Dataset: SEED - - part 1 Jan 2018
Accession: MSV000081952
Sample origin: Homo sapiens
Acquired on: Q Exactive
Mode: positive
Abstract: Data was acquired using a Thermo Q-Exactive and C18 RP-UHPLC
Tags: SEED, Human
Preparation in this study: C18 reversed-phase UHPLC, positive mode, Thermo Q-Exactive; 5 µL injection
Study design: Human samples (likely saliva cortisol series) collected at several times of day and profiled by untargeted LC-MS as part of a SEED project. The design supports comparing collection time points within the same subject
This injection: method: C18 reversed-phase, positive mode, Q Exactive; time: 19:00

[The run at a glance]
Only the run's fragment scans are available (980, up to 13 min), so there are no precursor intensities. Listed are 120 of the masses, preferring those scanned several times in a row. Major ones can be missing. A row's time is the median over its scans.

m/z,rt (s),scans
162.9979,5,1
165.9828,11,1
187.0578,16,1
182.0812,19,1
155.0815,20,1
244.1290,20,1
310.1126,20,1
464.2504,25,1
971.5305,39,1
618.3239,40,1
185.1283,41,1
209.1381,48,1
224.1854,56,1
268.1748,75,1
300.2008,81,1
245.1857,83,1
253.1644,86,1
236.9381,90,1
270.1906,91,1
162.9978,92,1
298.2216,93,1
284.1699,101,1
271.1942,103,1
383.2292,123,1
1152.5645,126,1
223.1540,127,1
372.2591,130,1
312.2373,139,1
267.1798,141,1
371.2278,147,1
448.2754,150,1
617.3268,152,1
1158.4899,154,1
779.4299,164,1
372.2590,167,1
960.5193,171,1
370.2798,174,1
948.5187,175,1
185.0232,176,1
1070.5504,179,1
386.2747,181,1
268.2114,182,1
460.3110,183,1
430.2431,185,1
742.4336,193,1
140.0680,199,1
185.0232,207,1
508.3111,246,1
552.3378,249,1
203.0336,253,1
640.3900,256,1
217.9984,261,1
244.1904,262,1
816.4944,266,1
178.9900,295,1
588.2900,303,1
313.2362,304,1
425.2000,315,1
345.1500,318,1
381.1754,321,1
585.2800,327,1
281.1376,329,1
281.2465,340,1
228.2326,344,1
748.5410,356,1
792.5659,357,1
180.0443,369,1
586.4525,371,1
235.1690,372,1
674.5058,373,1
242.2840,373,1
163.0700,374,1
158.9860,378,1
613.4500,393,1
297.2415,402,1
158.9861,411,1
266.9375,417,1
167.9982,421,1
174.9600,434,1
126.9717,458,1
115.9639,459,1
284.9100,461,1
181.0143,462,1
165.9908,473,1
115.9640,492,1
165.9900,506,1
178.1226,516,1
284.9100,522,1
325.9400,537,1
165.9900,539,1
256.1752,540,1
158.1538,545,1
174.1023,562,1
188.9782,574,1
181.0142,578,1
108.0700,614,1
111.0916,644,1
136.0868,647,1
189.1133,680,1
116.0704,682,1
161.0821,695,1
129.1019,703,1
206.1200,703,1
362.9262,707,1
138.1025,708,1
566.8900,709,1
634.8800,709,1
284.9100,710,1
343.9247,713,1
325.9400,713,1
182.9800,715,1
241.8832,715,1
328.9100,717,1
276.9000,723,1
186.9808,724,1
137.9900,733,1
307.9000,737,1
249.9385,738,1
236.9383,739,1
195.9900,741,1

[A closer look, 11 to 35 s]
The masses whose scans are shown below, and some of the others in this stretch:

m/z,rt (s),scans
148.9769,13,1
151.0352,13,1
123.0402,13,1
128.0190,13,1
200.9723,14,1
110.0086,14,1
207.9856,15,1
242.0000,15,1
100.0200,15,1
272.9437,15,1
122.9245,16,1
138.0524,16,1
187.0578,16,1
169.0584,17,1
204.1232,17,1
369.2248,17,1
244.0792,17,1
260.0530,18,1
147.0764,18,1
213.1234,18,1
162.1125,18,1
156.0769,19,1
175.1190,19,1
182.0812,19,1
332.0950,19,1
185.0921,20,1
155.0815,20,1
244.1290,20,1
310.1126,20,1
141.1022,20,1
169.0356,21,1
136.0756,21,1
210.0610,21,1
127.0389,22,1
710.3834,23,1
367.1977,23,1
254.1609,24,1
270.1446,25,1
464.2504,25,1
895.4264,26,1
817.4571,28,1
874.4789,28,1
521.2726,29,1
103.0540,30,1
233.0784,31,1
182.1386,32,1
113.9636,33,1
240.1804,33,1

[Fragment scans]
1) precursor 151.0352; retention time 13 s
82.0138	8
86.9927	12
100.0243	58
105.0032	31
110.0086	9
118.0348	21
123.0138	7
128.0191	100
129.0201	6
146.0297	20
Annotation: Probably not a sample metabolite as such: magnesium adduct ion, MgC5H7N2O2+.

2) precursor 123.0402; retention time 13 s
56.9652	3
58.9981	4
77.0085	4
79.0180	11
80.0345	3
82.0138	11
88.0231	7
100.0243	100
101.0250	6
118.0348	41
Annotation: Probably not a sample metabolite as such: magnesium adduct ion, MgC4H7N2O+.

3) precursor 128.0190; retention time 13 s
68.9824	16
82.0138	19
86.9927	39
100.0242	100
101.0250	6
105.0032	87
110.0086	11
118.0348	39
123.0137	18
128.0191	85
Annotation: Probably not a sample metabolite as such: magnesium adduct ion, MgC3H6NO3+.

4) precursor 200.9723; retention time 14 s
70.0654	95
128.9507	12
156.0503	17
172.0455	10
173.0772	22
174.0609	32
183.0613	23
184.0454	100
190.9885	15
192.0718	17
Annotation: Probably not a sample metabolite as such: iron adduct ion, FeC5H7NO4+. This scan alone may not settle the call.

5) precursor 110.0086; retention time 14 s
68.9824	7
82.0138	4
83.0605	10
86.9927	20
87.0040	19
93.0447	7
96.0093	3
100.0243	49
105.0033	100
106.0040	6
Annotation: Probably not a sample metabolite as such: magnesium adduct ion, MgC3H4NO2+.

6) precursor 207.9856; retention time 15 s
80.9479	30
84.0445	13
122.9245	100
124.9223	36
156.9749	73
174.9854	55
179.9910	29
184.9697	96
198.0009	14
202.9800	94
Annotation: Likely inorganic or metal-containing ion.

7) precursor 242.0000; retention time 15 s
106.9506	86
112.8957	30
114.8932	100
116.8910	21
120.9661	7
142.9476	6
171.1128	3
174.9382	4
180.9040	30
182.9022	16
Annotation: Likely inorganic or metal-containing ion.

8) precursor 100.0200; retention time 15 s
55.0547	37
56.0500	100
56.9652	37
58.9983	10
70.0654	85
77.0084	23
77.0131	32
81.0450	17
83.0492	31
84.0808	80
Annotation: Not annotated.

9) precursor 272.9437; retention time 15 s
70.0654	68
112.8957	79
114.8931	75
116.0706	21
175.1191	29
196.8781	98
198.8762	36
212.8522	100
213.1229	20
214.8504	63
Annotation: Likely inorganic or metal-containing ion. This scan alone may not settle the call.

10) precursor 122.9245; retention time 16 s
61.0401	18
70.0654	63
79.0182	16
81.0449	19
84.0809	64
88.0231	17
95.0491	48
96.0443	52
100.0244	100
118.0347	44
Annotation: Unassigned.

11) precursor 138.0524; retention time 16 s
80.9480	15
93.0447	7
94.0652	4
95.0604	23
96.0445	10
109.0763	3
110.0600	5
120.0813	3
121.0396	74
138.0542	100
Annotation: Low-mass fragments fit 96.0445 C5H6NO+, 93.0447 C5H5N2+.

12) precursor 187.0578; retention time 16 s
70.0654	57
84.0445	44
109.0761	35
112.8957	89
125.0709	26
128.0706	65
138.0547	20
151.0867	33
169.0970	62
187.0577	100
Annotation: Low-mass fragments fit 84.0445 C4H6NO+. Possible markers: 84.0445 (glutamate or glutamine fragment).

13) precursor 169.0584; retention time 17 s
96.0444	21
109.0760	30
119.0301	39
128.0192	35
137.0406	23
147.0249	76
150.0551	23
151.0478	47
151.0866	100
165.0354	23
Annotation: Ion formula C5H10N2NaO3+; adduct and structure open. This scan alone may not settle the call.

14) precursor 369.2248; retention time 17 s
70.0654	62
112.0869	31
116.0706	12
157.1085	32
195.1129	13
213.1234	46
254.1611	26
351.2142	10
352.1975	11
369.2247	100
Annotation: Likely H-arg-pro-pro-oh sulfate salt, NC(N)=NCCCC(N)C(=O)N1CCCC1C(=O)N1CCCC1C(=O)O or a close isomer (C16H28N6O4, [M+H]+).
Peak formulas, by exact mass: 369.2247: C16H29N6O4+ (precursor); 352.1975: C16H26N5O4+; 351.2142: C16H27N6O3+; 254.1611: C11H20N5O2+; 213.1234: C10H17N2O3+; 195.1129: C10H15N2O2+; 157.1085: C6H13N4O+; 116.0706: C5H10NO2+; 112.0869: C5H10N3+; 70.0654: C4H8N+

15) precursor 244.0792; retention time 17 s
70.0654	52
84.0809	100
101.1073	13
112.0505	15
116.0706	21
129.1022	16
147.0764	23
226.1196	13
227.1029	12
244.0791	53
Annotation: Likely formula C8H15NO6 ([M+Na]+, ion C8H15NNaO6+).
Peak formulas, by exact mass: 244.0791: C8H15NNaO6+ (precursor); 116.0706: C5H10NO2+; 84.0809: C5H10N+; 70.0654: C4H8N+

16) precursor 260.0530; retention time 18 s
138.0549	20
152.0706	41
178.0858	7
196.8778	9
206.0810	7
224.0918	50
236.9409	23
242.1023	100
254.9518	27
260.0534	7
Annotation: Elutes with scan 15, and the two masses fit one molecule, C8H15NO6, as [M+Na]+ there and [M+K]+ here. Going by this scan only: Tentative composition C6H15NO8P+. This scan alone may not settle the call. Much of the strong signal is not assigned to this ion.

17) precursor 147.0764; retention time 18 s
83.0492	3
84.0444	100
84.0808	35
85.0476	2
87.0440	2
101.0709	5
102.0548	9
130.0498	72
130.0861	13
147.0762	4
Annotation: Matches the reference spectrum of Glutamine. Formula C5H10N2O3, ion [M+H]+, structure N=C(O)CCC(N)C(=O)O. Regioisomers cannot be ruled out by MS2.
Peak formulas, by exact mass: 147.0762: C5H11N2O3+ (precursor); 130.0498: C5H8NO3+; 102.0548: C4H8NO2+; 101.0709: C4H9N2O+; 84.0444: C4H6NO+

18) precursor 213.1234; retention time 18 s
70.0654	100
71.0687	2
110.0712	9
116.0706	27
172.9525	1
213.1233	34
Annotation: Likely Pro-Pro, O=C(O)C1CCCN1C(=O)C1CCCN1 or a close isomer (C10H16N2O3, [M+H]+).
Peak formulas, by exact mass: 213.1233: C10H17N2O3+ (precursor); 116.0706: C5H10NO2+; 70.0654: C4H8N+

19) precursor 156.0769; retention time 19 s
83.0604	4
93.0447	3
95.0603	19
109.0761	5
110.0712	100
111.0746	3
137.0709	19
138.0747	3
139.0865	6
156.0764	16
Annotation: [M+H]+ of C6H9N3O2, probably histidine, NC(Cc1c[nH]cn1)C(=O)O.
Peak formulas, by exact mass: 156.0764: C6H10N3O2+ (precursor); 110.0712: C5H8N3+ histidine immonium; 95.0603: C5H7N2+; 83.0604: C4H7N2+
Candidates for C6H9N3O2 [M+H]+, with the chance of each: histidine, NC(Cc1c[nH]cn1)C(=O)O, p=83%; other, p=17%

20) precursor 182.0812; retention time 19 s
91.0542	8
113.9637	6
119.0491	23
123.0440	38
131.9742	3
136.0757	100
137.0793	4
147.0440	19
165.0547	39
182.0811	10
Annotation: [M+H]+, C9H11NO3, NC(Cc1ccc(O)cc1)C(=O)O, Tyrosine [level 2].
Peak formulas, by exact mass: 182.0811: C9H12NO3+ (precursor); 165.0547: C9H9O3+; 147.0440: C9H7O2+; 136.0757: C8H10NO+; 123.0440: C7H7O2+; 119.0491: C8H7O+; 91.0542: C7H7+

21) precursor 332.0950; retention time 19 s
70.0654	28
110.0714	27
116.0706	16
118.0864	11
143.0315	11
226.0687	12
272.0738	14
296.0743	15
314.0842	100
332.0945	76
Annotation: Formula C11H19NO9, ion [M+Na]+. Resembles N-acetylneuraminate (CC(=O)NC1C(O)CC(O)(C(=O)O)OC1C(O)C(O)CO) but not peak for peak; possibly an isomer.
Peak formulas, by exact mass: 332.0945: C11H19NNaO9+ (precursor); 314.0842: C11H17NNaO8+; 272.0738: C9H15NNaO7+; 226.0687: C8H13NNaO5+; 143.0315: C4H8NaO4+

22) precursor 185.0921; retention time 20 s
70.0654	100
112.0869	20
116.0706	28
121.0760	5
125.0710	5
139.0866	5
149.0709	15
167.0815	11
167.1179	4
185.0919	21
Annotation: Ion formula C8H13N2O3+; adduct and structure open.
Peak formulas, by exact mass: 185.0919: C8H13N2O3+ (precursor); 167.0815: C8H11N2O2+; 149.0709: C8H9N2O+; 139.0866: C7H11N2O+; 125.0710: C6H9N2O+; 121.0760: C7H9N2+; 116.0706: C5H10NO2+; 70.0654: C4H8N+

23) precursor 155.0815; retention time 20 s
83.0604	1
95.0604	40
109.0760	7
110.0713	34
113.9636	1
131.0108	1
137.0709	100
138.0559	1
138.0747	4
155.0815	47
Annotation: Likely formula C7H10N2O2 ([M+H]+, ion C7H11N2O2+).
Peak formulas, by exact mass: 155.0815: C7H11N2O2+ (precursor); 137.0709: C7H9N2O+; 109.0760: C6H9N2+; 95.0604: C5H7N2+
Candidates for C7H10N2O2 [M+H]+, with the chance of each: 3-(1-methylimidazol-4-yl)propanoic acid, Cn1cnc(CCC(=O)O)c1, p=13%; other, p=87%

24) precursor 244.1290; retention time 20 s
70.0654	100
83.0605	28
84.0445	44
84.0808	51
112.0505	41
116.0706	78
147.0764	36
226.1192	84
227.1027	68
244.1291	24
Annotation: Ion formula C10H18N3O4+; adduct and structure open. Likely class: Carboxylic acids and derivatives.
Peak formulas, by exact mass: 244.1291: C10H18N3O4+ (precursor); 227.1027: C10H15N2O4+; 226.1192: C10H16N3O3+; 147.0764: C5H11N2O3+; 116.0706: C5H10NO2+; 112.0505: C4H6N3O+; 84.0808: C5H10N+; 84.0445: C4H6NO+; 83.0605: C4H7N2+; 70.0654: C4H8N+

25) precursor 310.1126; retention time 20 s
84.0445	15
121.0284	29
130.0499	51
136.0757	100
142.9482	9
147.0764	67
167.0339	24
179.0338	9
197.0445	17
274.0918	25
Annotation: Comes out with scan 21, and together they fit one molecule, C11H19NO9, as [M+Na]+ there and [M+H]+ here. The ion is then C11H20NO9+.
Peak formulas, by exact mass: 274.0918: C11H16NO7+; 197.0445: C9H9O5+; 179.0338: C9H7O4+; 167.0339: C8H7O4+; 136.0757: C8H10NO+; 130.0499: C5H8NO3+; 121.0284: C7H5O2+; 84.0445: C4H6NO+
Candidates for C11H19NO9 [M+H]+, with the chance of each: N-acetylneuraminate, CC(=O)NC1C(O)CC(O)(C(=O)O)OC1C(O)C(O)CO, p=22%; Aceneuramic acid, CC(=O)NC(C(O)CC(=O)C(=O)O)C(O)C(O)C(O)CO, p=15%; CC(=O)NC(C(O)C(O)CO)C1OC(O)(C(=O)O)CC1O, p=7%; CC(=O)NC1C(O)CC(O)(C(=O)O)OC(C(O)CO)C1O, p=6%; 3-acetamido-4,6,7,8,9-pentahydroxy-2-oxononanoic acid, CC(=O)NC(C(=O)C(=O)O)C(O)CC(O)C(O)C(O)CO, p=4%; other, p=46%

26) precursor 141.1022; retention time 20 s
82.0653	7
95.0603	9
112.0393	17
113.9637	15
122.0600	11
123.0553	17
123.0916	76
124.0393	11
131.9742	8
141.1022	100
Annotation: Ion formula C7H13N2O+; adduct and structure open.
Peak formulas, by exact mass: 141.1022: C7H13N2O+ (precursor); 123.0916: C7H11N2+; 95.0603: C5H7N2+; 82.0653: C5H8N+

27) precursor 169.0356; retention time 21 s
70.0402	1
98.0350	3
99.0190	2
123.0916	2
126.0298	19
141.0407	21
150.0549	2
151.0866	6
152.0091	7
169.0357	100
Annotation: Level 2: Uric acid | C5H4N4O3 | [M+H]+ | O=c1[nH]c(=O)c2[nH]c(=O)[nH]c2[nH]1.
Peak formulas, by exact mass: 169.0357: C5H5N4O3+ (precursor); 141.0407: C4H5N4O2+; 126.0298: C4H4N3O2+; 99.0190: C3H3N2O2+; 98.0350: C3H4N3O+

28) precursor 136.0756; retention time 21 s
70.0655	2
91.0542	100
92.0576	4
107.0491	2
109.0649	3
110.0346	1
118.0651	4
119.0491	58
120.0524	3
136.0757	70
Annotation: Ion formula C8H10NO+; adduct and structure open. Possibly formed in the source.
Peak formulas, by exact mass: 136.0757: C8H10NO+ (precursor); 119.0491: C8H7O+; 91.0542: C7H7+

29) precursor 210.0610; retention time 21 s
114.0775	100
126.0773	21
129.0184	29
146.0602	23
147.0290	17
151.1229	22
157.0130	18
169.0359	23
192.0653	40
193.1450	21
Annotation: No confident match or formula.

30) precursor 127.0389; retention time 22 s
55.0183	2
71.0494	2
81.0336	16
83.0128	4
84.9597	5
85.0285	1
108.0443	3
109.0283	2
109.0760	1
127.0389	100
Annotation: Ion formula C6H7O3+; adduct and structure open. Likely class: Pyrans.
Peak formulas, by exact mass: 127.0389: C6H7O3+ (precursor); 109.0283: C6H5O2+; 85.0285: C4H5O2+; 83.0128: C4H3O2+; 81.0336: C5H5O+; 71.0494: C4H7O+; 55.0183: C3H3O+

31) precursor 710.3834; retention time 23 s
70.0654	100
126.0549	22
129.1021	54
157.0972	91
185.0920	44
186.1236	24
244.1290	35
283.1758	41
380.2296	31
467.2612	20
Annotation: Likely formula C31H51N9O10 ([M+H]+, ion C31H52N9O10+). Likely class: Polypeptides.
Peak formulas, by exact mass: 244.1290: C10H18N3O4+; 186.1236: C8H16N3O2+; 185.0920: C8H13N2O3+; 157.0972: C7H13N2O2+; 129.1021: C6H13N2O+; 126.0549: C6H8NO2+; 70.0654: C4H8N+
Candidates for C31H51N9O10 [M+H]+, with the chance of each: NCCCCC(NC(=O)CNC(=O)C1CCCN1C(=O)C1CCCN1C(=O)C(N)CO)C(=O)N1CCCC1C(=O)NC(CCC(N)=O)C(=O)O (in silico), p=13%; other, p=87%

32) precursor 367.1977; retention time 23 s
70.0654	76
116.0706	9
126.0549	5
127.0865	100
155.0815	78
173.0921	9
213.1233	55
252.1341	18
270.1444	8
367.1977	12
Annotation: [M+H]+ of C17H26N4O5; a weak lead is NCC(=O)N1CCCC1C(=O)N1CCCC1C(=O)N1CCCC1C(=O)O or something close to it.
Peak formulas, by exact mass: 367.1977: C17H27N4O5+ (precursor); 270.1444: C12H20N3O4+; 252.1341: C12H18N3O3+; 213.1233: C10H17N2O3+; 173.0921: C7H13N2O3+; 155.0815: C7H11N2O2+; 127.0865: C6H11N2O+; 126.0549: C6H8NO2+; 116.0706: C5H10NO2+; 70.0654: C4H8N+

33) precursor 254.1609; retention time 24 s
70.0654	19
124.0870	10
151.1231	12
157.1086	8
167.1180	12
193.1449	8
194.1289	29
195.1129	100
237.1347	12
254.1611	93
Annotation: Likely formula C11H19N5O2 ([M+H]+, ion C11H20N5O2+).
Peak formulas, by exact mass: 254.1611: C11H20N5O2+ (precursor); 237.1347: C11H17N4O2+; 195.1129: C10H15N2O2+; 194.1289: C10H16N3O+; 193.1449: C10H17N4+; 167.1180: C9H15N2O+; 157.1086: C6H13N4O+; 151.1231: C9H15N2+; 124.0870: C6H10N3+; 70.0654: C4H8N+
Candidates for C11H19N5O2 [M+H]+, with the chance of each: Verpacamide A, NC(N)=NCCCC1NC(=O)C2CCCN2C1=O, p=26%; other, p=74%

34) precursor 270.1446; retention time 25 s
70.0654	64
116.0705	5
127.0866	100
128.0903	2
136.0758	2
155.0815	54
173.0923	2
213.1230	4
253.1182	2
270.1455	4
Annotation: Ion formula C12H20N3O4+; adduct and structure open.
Peak formulas, by exact mass: 270.1455: C12H20N3O4+ (precursor); 155.0815: C7H11N2O2+; 127.0866: C6H11N2O+; 116.0705: C5H10NO2+; 70.0654: C4H8N+

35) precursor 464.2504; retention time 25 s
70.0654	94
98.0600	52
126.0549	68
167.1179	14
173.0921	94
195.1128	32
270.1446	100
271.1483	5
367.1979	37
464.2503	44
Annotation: [M+H]+ of C22H33N5O6; a weak lead is O=C(O)CNC(=O)C1CCCN1C(=O)C1CCCN1C(=O)C1CCCN1C(=O)C1CCCN1 or something close to it.
Peak formulas, by exact mass: 464.2503: C22H34N5O6+ (precursor); 367.1979: C17H27N4O5+; 270.1446: C12H20N3O4+; 195.1128: C10H15N2O2+; 173.0921: C7H13N2O3+; 167.1179: C9H15N2O+; 126.0549: C6H8NO2+; 98.0600: C5H8NO+; 70.0654: C4H8N+

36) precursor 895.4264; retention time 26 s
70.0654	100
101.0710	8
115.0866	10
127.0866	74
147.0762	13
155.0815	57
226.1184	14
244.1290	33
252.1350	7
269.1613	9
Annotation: Tentative composition C37H59N12O14+.
Peak formulas, by exact mass: 269.1613: C12H21N4O3+; 252.1350: C12H18N3O3+; 244.1290: C10H18N3O4+; 226.1184: C10H16N3O3+; 155.0815: C7H11N2O2+; 147.0762: C5H11N2O3+; 127.0866: C6H11N2O+; 115.0866: C5H11N2O+; 101.0710: C4H9N2O+; 70.0654: C4H8N+

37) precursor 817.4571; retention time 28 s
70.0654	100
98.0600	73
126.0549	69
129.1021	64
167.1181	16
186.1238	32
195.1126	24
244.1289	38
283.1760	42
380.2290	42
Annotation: Likely formula C38H60N10O10 ([M+H]+, ion C38H61N10O10+). Likely class: Polypeptides.
Peak formulas, by exact mass: 244.1289: C10H18N3O4+; 195.1126: C10H15N2O2+; 186.1238: C8H16N3O2+; 167.1181: C9H15N2O+; 129.1021: C6H13N2O+; 126.0549: C6H8NO2+; 98.0600: C5H8NO+; 70.0654: C4H8N+

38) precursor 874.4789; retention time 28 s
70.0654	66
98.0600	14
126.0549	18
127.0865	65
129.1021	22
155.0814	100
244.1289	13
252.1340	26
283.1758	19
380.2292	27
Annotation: Likely formula C40H63N11O11 ([M+H]+, ion C40H64N11O11+).
Peak formulas, by exact mass: 252.1340: C12H18N3O3+; 244.1289: C10H18N3O4+; 155.0814: C7H11N2O2+; 129.1021: C6H13N2O+; 127.0865: C6H11N2O+; 126.0549: C6H8NO2+; 98.0600: C5H8NO+; 70.0654: C4H8N+
Candidates for C40H63N11O11 [M+H]+, with the chance of each: NCCCCC(NC(=O)CNC(=O)C1CCCN1C(=O)C1CCCN1C(=O)C1CCCN1C(=O)C1CCCN1C(=O)CN)C(=O)N1CCCC1C(=O)NC(CCC(N)=O)C(=O)O (in silico), p=14%; other, p=86%

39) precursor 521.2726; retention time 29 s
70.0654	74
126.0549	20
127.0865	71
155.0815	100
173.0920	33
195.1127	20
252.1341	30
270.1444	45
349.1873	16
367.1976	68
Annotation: Likely formula C24H36N6O7 ([M+H]+, ion C24H37N6O7+).
Peak formulas, by exact mass: 367.1976: C17H27N4O5+; 349.1873: C17H25N4O4+; 270.1444: C12H20N3O4+; 252.1341: C12H18N3O3+; 195.1127: C10H15N2O2+; 173.0920: C7H13N2O3+; 155.0815: C7H11N2O2+; 127.0865: C6H11N2O+; 126.0549: C6H8NO2+; 70.0654: C4H8N+
Candidates for C24H36N6O7 [M+H]+, with the chance of each: NCC(=O)N1CCCC1C(=O)N1CCCC1C(=O)N1CCCC1C(=O)N1CCCC1C(=O)NCC(=O)O (in silico), p=19%; O=C(NCC(=O)N1CCCC1C(=O)N1CCCC1C(=O)NCC(=O)N1CCCC1C(=O)O)C1CCCN1, p=11%; other, p=70%

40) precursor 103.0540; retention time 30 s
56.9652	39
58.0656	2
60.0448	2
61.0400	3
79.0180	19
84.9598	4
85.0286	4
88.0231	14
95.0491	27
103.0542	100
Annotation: Tentative composition C8H7+. This ion alone may not settle the call.

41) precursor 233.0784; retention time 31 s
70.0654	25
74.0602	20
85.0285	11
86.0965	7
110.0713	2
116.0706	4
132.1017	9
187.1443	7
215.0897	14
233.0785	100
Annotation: Low-mass fragments fit 116.0706 C5H10NO2+, 110.0713 C5H8N3+, 86.0965 C5H12N+, 85.0285 C4H5O2+, 74.0602 C3H8NO+, 70.0654 C4H8N+. Possible markers: 86.0965 (leucine or isoleucine immonium), 70.0654 (proline immonium).

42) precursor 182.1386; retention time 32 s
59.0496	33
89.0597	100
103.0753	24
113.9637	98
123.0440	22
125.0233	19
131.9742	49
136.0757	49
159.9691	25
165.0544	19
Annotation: Likely formula C7H16O4 ([M+NH4]+, ion C7H20NO4+). Much of the strong signal is not assigned to this ion.

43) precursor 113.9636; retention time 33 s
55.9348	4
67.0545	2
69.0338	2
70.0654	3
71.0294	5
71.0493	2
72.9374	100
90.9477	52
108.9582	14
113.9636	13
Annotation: Probably not a sample metabolite as such: iron adduct ion, FeC2H4NO+.

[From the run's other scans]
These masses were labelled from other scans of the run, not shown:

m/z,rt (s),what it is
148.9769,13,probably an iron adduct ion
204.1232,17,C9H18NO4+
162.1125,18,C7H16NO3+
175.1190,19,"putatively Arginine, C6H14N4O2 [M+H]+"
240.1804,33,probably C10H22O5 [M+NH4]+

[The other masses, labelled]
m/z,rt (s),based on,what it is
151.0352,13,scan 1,probably a magnesium adduct ion
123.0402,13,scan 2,probably a magnesium adduct ion
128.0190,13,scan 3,probably a magnesium adduct ion
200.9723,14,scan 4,probably an iron adduct ion
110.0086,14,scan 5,probably a magnesium adduct ion
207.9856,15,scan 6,probably an inorganic or metal-containing ion
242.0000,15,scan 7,probably an inorganic or metal-containing ion
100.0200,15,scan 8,unknown
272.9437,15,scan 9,probably an inorganic or metal-containing ion
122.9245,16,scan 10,unknown
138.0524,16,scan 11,unknown
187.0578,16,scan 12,unknown
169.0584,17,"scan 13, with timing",probably [M+Na]+ of the molecule that gives 147.0764 (putatively Glutamine)
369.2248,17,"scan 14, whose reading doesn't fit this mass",unknown
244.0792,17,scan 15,probably C8H15NO6 [M+Na]+
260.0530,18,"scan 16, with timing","tentatively C6H15NO8P+ (the spectrum may be mixed), though it may just be [M+K]+ of the molecule that gives 244.0792 (C8H15NO6)"
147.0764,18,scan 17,"putatively Glutamine, C5H10N2O3 [M+H]+"
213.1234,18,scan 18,"likely Pro-Pro or an isomer, C10H16N2O3 [M+H]+"
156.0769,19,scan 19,"likely histidine, C6H9N3O2 [M+H]+"
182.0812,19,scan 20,"putatively Tyrosine, C9H11NO3 [M+H]+"
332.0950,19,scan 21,"tentatively N-acetylneuraminate or an isomer, C11H19NO9 [M+Na]+"
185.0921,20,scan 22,C8H13N2O3+
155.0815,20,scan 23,probably C7H10N2O2 [M+H]+
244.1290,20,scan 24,C10H18N3O4+
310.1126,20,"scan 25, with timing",probably [M+H]+ of the molecule that gives 332.0950 (tentatively N-acetylneuraminate or an isomer)
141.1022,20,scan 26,C7H13N2O+
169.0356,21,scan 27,"putatively Uric acid, C5H4N4O3 [M+H]+"
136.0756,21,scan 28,C8H10NO+
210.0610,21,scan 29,unknown
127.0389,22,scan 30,C6H7O3+
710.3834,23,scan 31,probably C31H51N9O10 [M+H]+
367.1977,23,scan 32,"tentatively NCC(=O)N1CCCC1C(=O)N1CCCC1C(=O)N1CCCC1C(=O)O or an isomer, C17H26N4O5 [M+H]+"
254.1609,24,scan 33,probably C11H19N5O2 [M+H]+
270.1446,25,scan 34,C12H20N3O4+
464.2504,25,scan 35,"tentatively O=C(O)CNC(=O)C1CCCN1C(=O)C1CCCN1C(=O)C1CCCN1C(=O)C1CCCN1 or an isomer, C22H33N5O6 [M+H]+"
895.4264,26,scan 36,tentatively C37H59N12O14+
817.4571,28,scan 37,probably C38H60N10O10 [M+H]+
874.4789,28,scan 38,probably C40H63N11O11 [M+H]+
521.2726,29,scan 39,probably C24H36N6O7 [M+H]+
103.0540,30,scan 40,tentatively C8H7+
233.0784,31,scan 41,unknown
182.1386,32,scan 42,probably C7H16O4 [M+NH4]+ (the spectrum may be mixed)
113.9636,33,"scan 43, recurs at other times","probably an iron adduct ion (perhaps background, or a peak's tail)"

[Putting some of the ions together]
- At 18 s, 2 masses probably come from one molecule, putatively Glutamine (C5H10N2O3): 147.0764 [M+H]+ and 169.0584 [M+Na]+.
- At 19 s, 2 masses probably come from one molecule, tentatively N-acetylneuraminate or an isomer (C11H19NO9): 332.0950 [M+Na]+ and 310.1126 [M+H]+.